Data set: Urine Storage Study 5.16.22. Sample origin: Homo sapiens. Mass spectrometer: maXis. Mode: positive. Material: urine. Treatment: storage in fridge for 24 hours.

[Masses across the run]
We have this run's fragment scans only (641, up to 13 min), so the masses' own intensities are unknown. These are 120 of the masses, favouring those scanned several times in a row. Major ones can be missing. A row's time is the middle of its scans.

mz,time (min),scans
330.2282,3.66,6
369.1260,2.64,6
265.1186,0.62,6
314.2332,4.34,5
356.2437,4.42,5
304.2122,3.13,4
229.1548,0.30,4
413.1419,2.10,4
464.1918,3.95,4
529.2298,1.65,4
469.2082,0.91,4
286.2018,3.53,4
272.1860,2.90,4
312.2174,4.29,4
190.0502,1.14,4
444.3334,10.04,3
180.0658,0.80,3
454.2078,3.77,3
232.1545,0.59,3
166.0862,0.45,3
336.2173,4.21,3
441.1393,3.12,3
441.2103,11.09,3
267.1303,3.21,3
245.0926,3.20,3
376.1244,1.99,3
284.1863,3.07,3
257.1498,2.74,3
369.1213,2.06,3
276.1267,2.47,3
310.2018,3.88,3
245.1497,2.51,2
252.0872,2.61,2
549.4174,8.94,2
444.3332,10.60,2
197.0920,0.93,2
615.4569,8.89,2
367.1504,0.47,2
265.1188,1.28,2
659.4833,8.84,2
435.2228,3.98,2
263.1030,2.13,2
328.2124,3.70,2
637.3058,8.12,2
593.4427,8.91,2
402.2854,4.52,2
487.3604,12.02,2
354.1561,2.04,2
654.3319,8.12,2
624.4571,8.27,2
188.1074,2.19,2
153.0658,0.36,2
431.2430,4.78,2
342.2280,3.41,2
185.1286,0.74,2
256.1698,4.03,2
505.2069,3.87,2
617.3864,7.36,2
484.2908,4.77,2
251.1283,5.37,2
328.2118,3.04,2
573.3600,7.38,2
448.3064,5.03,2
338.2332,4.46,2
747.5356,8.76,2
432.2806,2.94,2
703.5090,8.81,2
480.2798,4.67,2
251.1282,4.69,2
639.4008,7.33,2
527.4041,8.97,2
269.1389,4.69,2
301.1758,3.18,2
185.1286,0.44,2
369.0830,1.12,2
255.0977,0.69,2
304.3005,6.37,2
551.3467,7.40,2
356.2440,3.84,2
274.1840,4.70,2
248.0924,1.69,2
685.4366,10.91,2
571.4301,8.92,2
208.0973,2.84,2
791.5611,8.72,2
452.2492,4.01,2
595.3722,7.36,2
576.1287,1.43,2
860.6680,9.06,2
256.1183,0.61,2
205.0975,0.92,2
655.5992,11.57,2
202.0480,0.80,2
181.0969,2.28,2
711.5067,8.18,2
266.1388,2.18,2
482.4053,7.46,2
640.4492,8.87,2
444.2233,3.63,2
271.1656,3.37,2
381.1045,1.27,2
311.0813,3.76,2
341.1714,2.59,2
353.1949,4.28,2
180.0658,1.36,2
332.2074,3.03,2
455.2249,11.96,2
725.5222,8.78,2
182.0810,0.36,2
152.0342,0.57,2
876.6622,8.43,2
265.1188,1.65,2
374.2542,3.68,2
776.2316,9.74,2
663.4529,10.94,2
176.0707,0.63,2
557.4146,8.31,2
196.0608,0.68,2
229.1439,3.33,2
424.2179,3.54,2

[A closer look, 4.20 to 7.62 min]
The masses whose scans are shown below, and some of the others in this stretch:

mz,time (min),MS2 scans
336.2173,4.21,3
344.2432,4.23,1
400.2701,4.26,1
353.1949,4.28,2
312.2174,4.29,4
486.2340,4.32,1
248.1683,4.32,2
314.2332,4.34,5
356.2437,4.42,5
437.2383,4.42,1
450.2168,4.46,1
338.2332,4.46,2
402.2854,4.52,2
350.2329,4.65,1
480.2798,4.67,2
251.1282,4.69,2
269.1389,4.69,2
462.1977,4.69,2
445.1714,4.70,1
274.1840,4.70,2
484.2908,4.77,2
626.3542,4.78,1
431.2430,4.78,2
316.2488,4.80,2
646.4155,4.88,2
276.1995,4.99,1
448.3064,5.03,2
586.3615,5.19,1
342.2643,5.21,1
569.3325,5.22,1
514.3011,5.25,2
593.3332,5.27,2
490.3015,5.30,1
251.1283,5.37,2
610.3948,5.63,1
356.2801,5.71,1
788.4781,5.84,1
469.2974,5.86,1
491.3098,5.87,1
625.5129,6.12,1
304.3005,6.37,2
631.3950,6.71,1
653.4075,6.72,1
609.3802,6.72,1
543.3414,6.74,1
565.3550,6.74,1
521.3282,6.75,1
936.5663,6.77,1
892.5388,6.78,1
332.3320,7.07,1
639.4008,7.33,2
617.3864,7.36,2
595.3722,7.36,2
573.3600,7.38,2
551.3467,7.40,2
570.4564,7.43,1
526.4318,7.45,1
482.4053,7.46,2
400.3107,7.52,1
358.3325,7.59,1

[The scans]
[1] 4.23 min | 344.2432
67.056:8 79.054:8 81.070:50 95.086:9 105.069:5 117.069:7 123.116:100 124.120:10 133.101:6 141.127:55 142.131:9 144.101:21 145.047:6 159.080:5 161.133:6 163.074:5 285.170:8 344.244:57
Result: The ion is C18H34NO5+. Confidence 0.99.
Assigned peaks: 344.244: C18H34NO5+ precursor | 285.170: C15H25O5+ (loss of C3H9N) | 161.133: C12H17+ | 159.080: C11H11O+ | 141.127: C9H17O+ | 133.101: C10H13+ | 123.116: C9H15+ | 95.086: C7H11+ | 81.070: C6H9+ | 79.054: C6H7+

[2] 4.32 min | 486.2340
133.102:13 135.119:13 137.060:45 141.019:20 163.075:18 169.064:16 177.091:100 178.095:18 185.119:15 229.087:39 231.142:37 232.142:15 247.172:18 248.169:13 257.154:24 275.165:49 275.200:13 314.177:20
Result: C23H36NO10+; most likely C23H32O10 as [M+NH4]+. No structure assigned. Confidence 0.95.
Assigned peaks: 275.200: C18H27O2+ | 275.165: C17H23O3+ | 257.154: C17H21O2+ | 229.087: C14H13O3+ | 177.091: C11H13O2+ | 163.075: C10H11O2+ | 141.019: C6H5O4+ | 137.060: C8H9O2+ | 133.102: C10H13+

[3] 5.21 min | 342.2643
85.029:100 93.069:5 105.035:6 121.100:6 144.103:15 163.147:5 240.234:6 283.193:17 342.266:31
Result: The ion is C19H36NO4+. This scan alone may not settle the call. Confidence 0.98.
Assigned peaks: 342.266: C19H36NO4+ precursor | 85.029: C4H5O2+

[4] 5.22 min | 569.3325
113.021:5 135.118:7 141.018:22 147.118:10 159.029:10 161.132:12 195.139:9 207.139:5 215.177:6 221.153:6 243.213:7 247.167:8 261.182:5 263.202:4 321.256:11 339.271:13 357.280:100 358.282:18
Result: The ion is C30H49O10+. Another ion of the same compound would help confirm this. Confidence 0.96.
Assigned peaks: 357.280: C24H37O2+ | 195.139: C12H19O2+ | 161.132: C12H17+ | 159.029: C6H7O5+ | 147.118: C11H15+ | 141.018: C6H5O4+

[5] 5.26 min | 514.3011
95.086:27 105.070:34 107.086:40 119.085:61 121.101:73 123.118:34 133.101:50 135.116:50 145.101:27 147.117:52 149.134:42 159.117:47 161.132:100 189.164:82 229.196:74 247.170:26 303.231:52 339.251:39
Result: Level 4: C28H37F2N5O2 | [M+H]+.
Assigned peaks: 339.251: C21H33F2O+ | 303.231: C20H31O2+ | 247.170: C16H23O2+ | 189.164: C14H21+ | 161.132: C12H17+ | 159.117: C12H15+ | 145.101: C11H13+ | 135.116: C10H15+ | 133.101: C10H13+ | 123.118: C9H15+ | 121.101: C9H13+ | 119.085: C9H11+ | 107.086: C8H11+ | 105.070: C8H9+ | 95.086: C7H11+

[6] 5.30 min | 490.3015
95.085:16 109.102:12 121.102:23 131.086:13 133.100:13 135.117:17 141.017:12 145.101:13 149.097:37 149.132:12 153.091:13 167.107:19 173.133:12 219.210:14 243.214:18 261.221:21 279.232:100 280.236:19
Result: C24H44NO9+; most likely C24H40O9 as [M+NH4]+. No structure assigned. Confidence 0.95.
Assigned peaks: 279.232: C18H31O2+ | 261.221: C18H29O+ | 219.210: C16H27+ | 173.133: C13H17+ | 167.107: C10H15O2+ | 153.091: C9H13O2+ | 149.097: C10H13O+ | 145.101: C11H13+ | 135.117: C10H15+ | 131.086: C10H11+ | 121.102: C9H13+ | 109.102: C8H13+ | 95.085: C7H11+

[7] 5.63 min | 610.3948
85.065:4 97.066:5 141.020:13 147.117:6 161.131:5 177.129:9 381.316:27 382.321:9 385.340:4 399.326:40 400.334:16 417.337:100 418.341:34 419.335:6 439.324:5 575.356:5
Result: C33H56NO9+; most likely C33H52O9 as [M+NH4]+. No structure assigned. Confidence 0.96. Class: Steroids and steroid derivatives.
Assigned peaks: 417.337: C27H45O3+ | 400.334: C27H44O2+• | 399.326: C27H43O2+ | 381.316: C27H41O+ | 147.117: C11H15+ | 85.065: C5H9O+

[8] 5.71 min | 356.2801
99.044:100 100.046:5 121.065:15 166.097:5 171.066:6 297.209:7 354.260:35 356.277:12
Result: Best ion formula, uncertain: C20H38NO4+. Confidence 0.80.
Assigned peaks: 356.277: C20H38NO4+ precursor | 171.066: C8H11O4+ | 121.065: C8H9O+ | 99.044: C5H7O2+

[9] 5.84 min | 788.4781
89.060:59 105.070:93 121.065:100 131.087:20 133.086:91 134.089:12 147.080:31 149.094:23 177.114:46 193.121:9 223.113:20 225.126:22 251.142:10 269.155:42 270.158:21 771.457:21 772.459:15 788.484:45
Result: C40H70NO14+; most likely C40H66O14 as [M+NH4]+. No structure assigned. Confidence 0.78.
Assigned peaks: 788.484: C40H70NO14+ precursor | 772.459: C40H68O14+• | 771.457: C40H67O14+ (loss of NH3) | 223.113: C16H15O+ | 133.086: C6H13O3+ | 121.065: C8H9O+ | 105.070: C8H9+ | 89.060: C4H9O2+

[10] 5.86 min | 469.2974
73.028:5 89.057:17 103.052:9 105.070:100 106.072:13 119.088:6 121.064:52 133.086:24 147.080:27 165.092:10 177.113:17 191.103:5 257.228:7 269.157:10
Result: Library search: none. Formula: undetermined. Low-mass fragments fit 133.086 C6H13O3+, 105.070 C8H9+, 73.028 C3H5O2+. Often a marker: 133.086 (polyethylene glycol unit); isomers are possible.

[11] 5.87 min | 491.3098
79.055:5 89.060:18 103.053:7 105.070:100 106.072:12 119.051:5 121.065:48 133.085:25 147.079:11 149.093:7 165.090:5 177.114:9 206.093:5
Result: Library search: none. Formula: undetermined. Low-mass fragments fit 149.093 C5H13N2O3+, 121.065 C8H9O+, 105.070 C8H9+, 89.060 C4H9O2+. Often a marker: 89.060 (polyethylene glycol unit); isomers are possible.

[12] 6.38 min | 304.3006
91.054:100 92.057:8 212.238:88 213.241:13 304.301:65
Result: [M]+ of C21H38N: Benzododecinium, CCCCCCCCCCCC[N+](C)(C)Cc1ccccc1, or an isomer much like it. Confidence 0.96. Class: Benzene and substituted derivatives.
Assigned peaks: 304.301: C21H38N+ precursor | 212.238: C14H30N+ (loss of C7H8) | 91.054: C7H7+

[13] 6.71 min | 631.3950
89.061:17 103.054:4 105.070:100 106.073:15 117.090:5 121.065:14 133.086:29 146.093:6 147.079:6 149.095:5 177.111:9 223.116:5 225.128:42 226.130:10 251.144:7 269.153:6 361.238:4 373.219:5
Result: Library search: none. Formula: undetermined. Low-mass fragments fit 133.086 C6H13O3+, 121.065 C8H9O+, 105.070 C8H9+. Often a marker: 133.086 (polyethylene glycol unit); isomers are possible.

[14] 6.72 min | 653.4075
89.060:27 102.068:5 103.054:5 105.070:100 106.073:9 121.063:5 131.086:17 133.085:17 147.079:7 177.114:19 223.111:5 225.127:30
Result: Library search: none. Formula: undetermined. Low-mass fragments fit 131.086 C10H11+, 105.070 C8H9+, 103.054 C8H7+, 89.060 C4H9O2+. Often a marker: 89.060 (polyethylene glycol unit); isomers are possible.

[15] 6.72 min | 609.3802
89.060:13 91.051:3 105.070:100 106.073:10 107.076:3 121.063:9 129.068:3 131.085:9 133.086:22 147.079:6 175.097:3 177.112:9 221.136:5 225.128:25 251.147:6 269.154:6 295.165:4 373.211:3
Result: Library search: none. Formula: undetermined. Low-mass fragments fit 133.086 C6H13O3+, 105.070 C8H9+, 89.060 C4H9O2+. Often a marker: 133.086 (polyethylene glycol unit); isomers are possible.

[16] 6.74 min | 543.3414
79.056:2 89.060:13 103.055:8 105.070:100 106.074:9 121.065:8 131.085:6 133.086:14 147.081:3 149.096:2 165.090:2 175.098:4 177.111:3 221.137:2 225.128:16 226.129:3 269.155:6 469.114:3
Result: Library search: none. Formula: undetermined. Low-mass fragments fit 133.086 C6H13O3+, 131.085 C10H11+, 121.065 C8H9O+, 105.070 C8H9+, 103.055 C8H7+, 89.060 C4H9O2+.

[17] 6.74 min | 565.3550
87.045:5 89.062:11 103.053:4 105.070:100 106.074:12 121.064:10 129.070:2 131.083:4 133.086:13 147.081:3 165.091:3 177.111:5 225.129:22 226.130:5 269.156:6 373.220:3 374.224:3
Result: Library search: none. Formula: undetermined. Low-mass fragments fit 133.086 C6H13O3+, 105.070 C8H9+, 87.045 C4H7O2+.

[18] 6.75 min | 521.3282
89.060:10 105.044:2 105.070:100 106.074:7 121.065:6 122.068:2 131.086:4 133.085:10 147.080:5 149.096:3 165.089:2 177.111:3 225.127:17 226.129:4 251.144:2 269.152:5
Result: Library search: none. Formula: undetermined. Low-mass fragments fit 121.065 C8H9O+, 105.070 C8H9+, 89.060 C4H9O2+.

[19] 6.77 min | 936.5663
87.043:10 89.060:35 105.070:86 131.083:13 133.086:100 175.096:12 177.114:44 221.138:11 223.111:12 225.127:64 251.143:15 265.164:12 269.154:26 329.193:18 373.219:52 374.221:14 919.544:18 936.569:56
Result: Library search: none. Formula: undetermined. Low-mass fragments fit 133.086 C6H13O3+, 105.070 C8H9+, 89.060 C4H9O2+. Often a marker: 133.086 (polyethylene glycol unit), 89.060 (polyethylene glycol unit); isomers are possible.

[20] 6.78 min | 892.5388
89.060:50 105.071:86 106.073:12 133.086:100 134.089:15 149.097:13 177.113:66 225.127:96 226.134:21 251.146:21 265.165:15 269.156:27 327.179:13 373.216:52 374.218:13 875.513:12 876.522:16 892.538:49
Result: C48H78NO14+; most likely C48H74O14 as [M+NH4]+. No structure assigned. Confidence 0.87. Class: Benzene and substituted derivatives.
Assigned peaks: 892.538: C48H78NO14+ precursor | 876.522: C48H76O14+• | 875.513: C48H75O14+ (loss of NH3) | 373.216: C26H29O2+ | 265.165: C12H25O6+ | 225.127: C16H17O+ | 149.097: C10H13O+ | 105.071: C8H9+

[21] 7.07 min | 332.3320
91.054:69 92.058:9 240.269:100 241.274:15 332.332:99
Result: [M]+ of C23H42N: Benzyl-dimethyl-tetradecylammonium, CCCCCCCCCCCCCC[N+](C)(C)Cc1ccccc1, or an isomer much like it. Confidence 0.97.
Assigned peaks: 332.332: C23H42N+ precursor | 240.269: C16H34N+ (loss of C7H8) | 91.054: C7H7+

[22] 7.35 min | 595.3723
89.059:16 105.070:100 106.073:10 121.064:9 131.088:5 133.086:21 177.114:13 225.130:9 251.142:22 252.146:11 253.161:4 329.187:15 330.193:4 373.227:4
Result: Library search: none. Formula: undetermined. Low-mass fragments fit 133.086 C6H13O3+, 105.070 C8H9+, 89.059 C4H9O2+. Often a marker: 133.086 (polyethylene glycol unit), 89.059 (polyethylene glycol unit); isomers are possible.

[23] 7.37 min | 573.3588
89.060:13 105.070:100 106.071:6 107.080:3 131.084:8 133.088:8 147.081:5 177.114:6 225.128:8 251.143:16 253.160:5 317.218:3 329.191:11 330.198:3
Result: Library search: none. Formula: undetermined. Low-mass fragments fit 105.070 C8H9+, 89.060 C4H9O2+.

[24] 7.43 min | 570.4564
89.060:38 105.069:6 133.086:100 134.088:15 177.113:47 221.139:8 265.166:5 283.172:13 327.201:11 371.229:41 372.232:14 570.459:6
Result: C29H64NO9+; most likely C29H60O9 as [M+NH4]+. No structure assigned. Confidence 0.94.
Structure candidates for C29H60O9 [M+NH4]+, most likely first: CCCCCCCCCCCC(C)OCCOCCOCCOCCOCCOCCOCCOCCO 0.26 | CCCCCCCCCCCCCOCCOCCOCCOCCOCCOCCOCCOCCO 0.14 | CCCCCCCCCCC(CC)OCCOCCOCCOCCOCCOCCOCCOCCO (in silico) 0.04 | CCCCCCC(CCCCCC)OCCOCCOCCOCCOCCOCCOCCOCCO (in silico) 0.03 | other 0.53
Assigned peaks: 570.459: C29H64NO9+ precursor | 371.229: C16H35O9+ | 327.201: C14H31O8+ | 221.139: C10H21O5+ | 177.113: C8H17O4+ | 133.086: C6H13O3+ | 89.060: C4H9O2+

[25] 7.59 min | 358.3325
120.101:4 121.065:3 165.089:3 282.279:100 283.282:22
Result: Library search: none. Ranked ion formulas (unconfirmed): C21H44NO3+ 0.45.

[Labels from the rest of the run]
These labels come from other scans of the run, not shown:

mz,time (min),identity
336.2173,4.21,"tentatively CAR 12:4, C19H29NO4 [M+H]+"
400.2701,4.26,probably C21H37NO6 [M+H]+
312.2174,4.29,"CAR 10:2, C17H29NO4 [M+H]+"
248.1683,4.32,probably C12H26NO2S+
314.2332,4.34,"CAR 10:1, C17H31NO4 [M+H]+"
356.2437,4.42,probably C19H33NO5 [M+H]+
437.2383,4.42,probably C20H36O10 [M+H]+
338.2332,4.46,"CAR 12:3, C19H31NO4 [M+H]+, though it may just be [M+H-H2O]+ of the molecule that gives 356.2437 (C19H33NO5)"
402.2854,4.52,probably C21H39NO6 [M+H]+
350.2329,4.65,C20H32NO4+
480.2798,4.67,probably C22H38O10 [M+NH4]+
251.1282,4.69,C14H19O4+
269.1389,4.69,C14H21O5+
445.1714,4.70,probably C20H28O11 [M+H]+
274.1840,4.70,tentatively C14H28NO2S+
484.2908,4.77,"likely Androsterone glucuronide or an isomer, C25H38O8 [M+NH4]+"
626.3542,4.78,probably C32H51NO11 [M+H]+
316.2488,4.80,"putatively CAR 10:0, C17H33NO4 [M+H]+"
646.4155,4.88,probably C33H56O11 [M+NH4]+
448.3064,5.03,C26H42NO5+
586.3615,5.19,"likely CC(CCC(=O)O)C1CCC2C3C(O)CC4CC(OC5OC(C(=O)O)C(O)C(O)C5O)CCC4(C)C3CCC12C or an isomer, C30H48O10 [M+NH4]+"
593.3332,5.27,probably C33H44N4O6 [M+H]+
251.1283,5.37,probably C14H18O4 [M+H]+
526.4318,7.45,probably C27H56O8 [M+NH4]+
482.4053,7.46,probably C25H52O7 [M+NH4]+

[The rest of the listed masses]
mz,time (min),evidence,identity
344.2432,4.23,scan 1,C18H34NO5+
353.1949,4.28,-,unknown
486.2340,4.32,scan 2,probably C23H32O10 [M+NH4]+
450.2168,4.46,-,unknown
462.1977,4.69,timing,probably [M+NH4]+ of the molecule that gives 445.1714 (C20H28O11)
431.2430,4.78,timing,probably [M+H-2H2O]+ of the molecule that gives 484.2908 (likely Androsterone glucuronide or an isomer)
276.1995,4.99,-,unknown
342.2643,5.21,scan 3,probably C19H36NO4+
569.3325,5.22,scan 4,probably C30H49O10+
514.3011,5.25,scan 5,probably C28H37F2N5O2 [M+H]+
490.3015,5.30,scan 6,probably C24H40O9 [M+NH4]+
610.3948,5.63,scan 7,probably C33H52O9 [M+NH4]+
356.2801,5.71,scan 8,tentatively C20H38NO4+
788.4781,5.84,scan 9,probably C40H66O14 [M+NH4]+
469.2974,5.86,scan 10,unknown
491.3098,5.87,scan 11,unknown
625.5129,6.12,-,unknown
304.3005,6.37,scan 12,"Benzododecinium or an isomer, C21H38N [M]+, usually a lab contaminant"
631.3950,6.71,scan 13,unknown
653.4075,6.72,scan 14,unknown
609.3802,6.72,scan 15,unknown
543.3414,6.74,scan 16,unknown
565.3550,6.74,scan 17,unknown
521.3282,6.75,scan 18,unknown
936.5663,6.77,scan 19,unknown
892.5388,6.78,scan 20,probably C48H74O14 [M+NH4]+
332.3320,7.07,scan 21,"Benzyl-dimethyl-tetradecylammonium or an isomer, C23H42N [M]+, usually a lab contaminant"
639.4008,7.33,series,"probably an ethoxylated polymer, in a series 44.026 Da apart in neutral mass"
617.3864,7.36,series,"probably an ethoxylated polymer, in a series 44.026 Da apart in neutral mass"
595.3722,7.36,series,"probably an ethoxylated polymer, in a series 44.026 Da apart in neutral mass"
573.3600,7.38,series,"probably an ethoxylated polymer, in a series 44.026 Da apart in neutral mass"
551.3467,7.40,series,"probably an ethoxylated polymer, in a series 44.026 Da apart in neutral mass"
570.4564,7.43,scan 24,probably C29H60O9 [M+NH4]+
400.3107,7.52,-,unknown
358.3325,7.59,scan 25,unknown

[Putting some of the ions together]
- At 4.70 min, 2 masses probably come from one molecule, C20H28O11: 445.1714 [M+H]+ and 462.1977 [M+NH4]+.
- At 4.77 min, 2 masses probably come from one molecule, likely Androsterone glucuronide or an isomer (C25H38O8): 484.2908 [M+NH4]+ and 431.2430 [M+H-2H2O]+.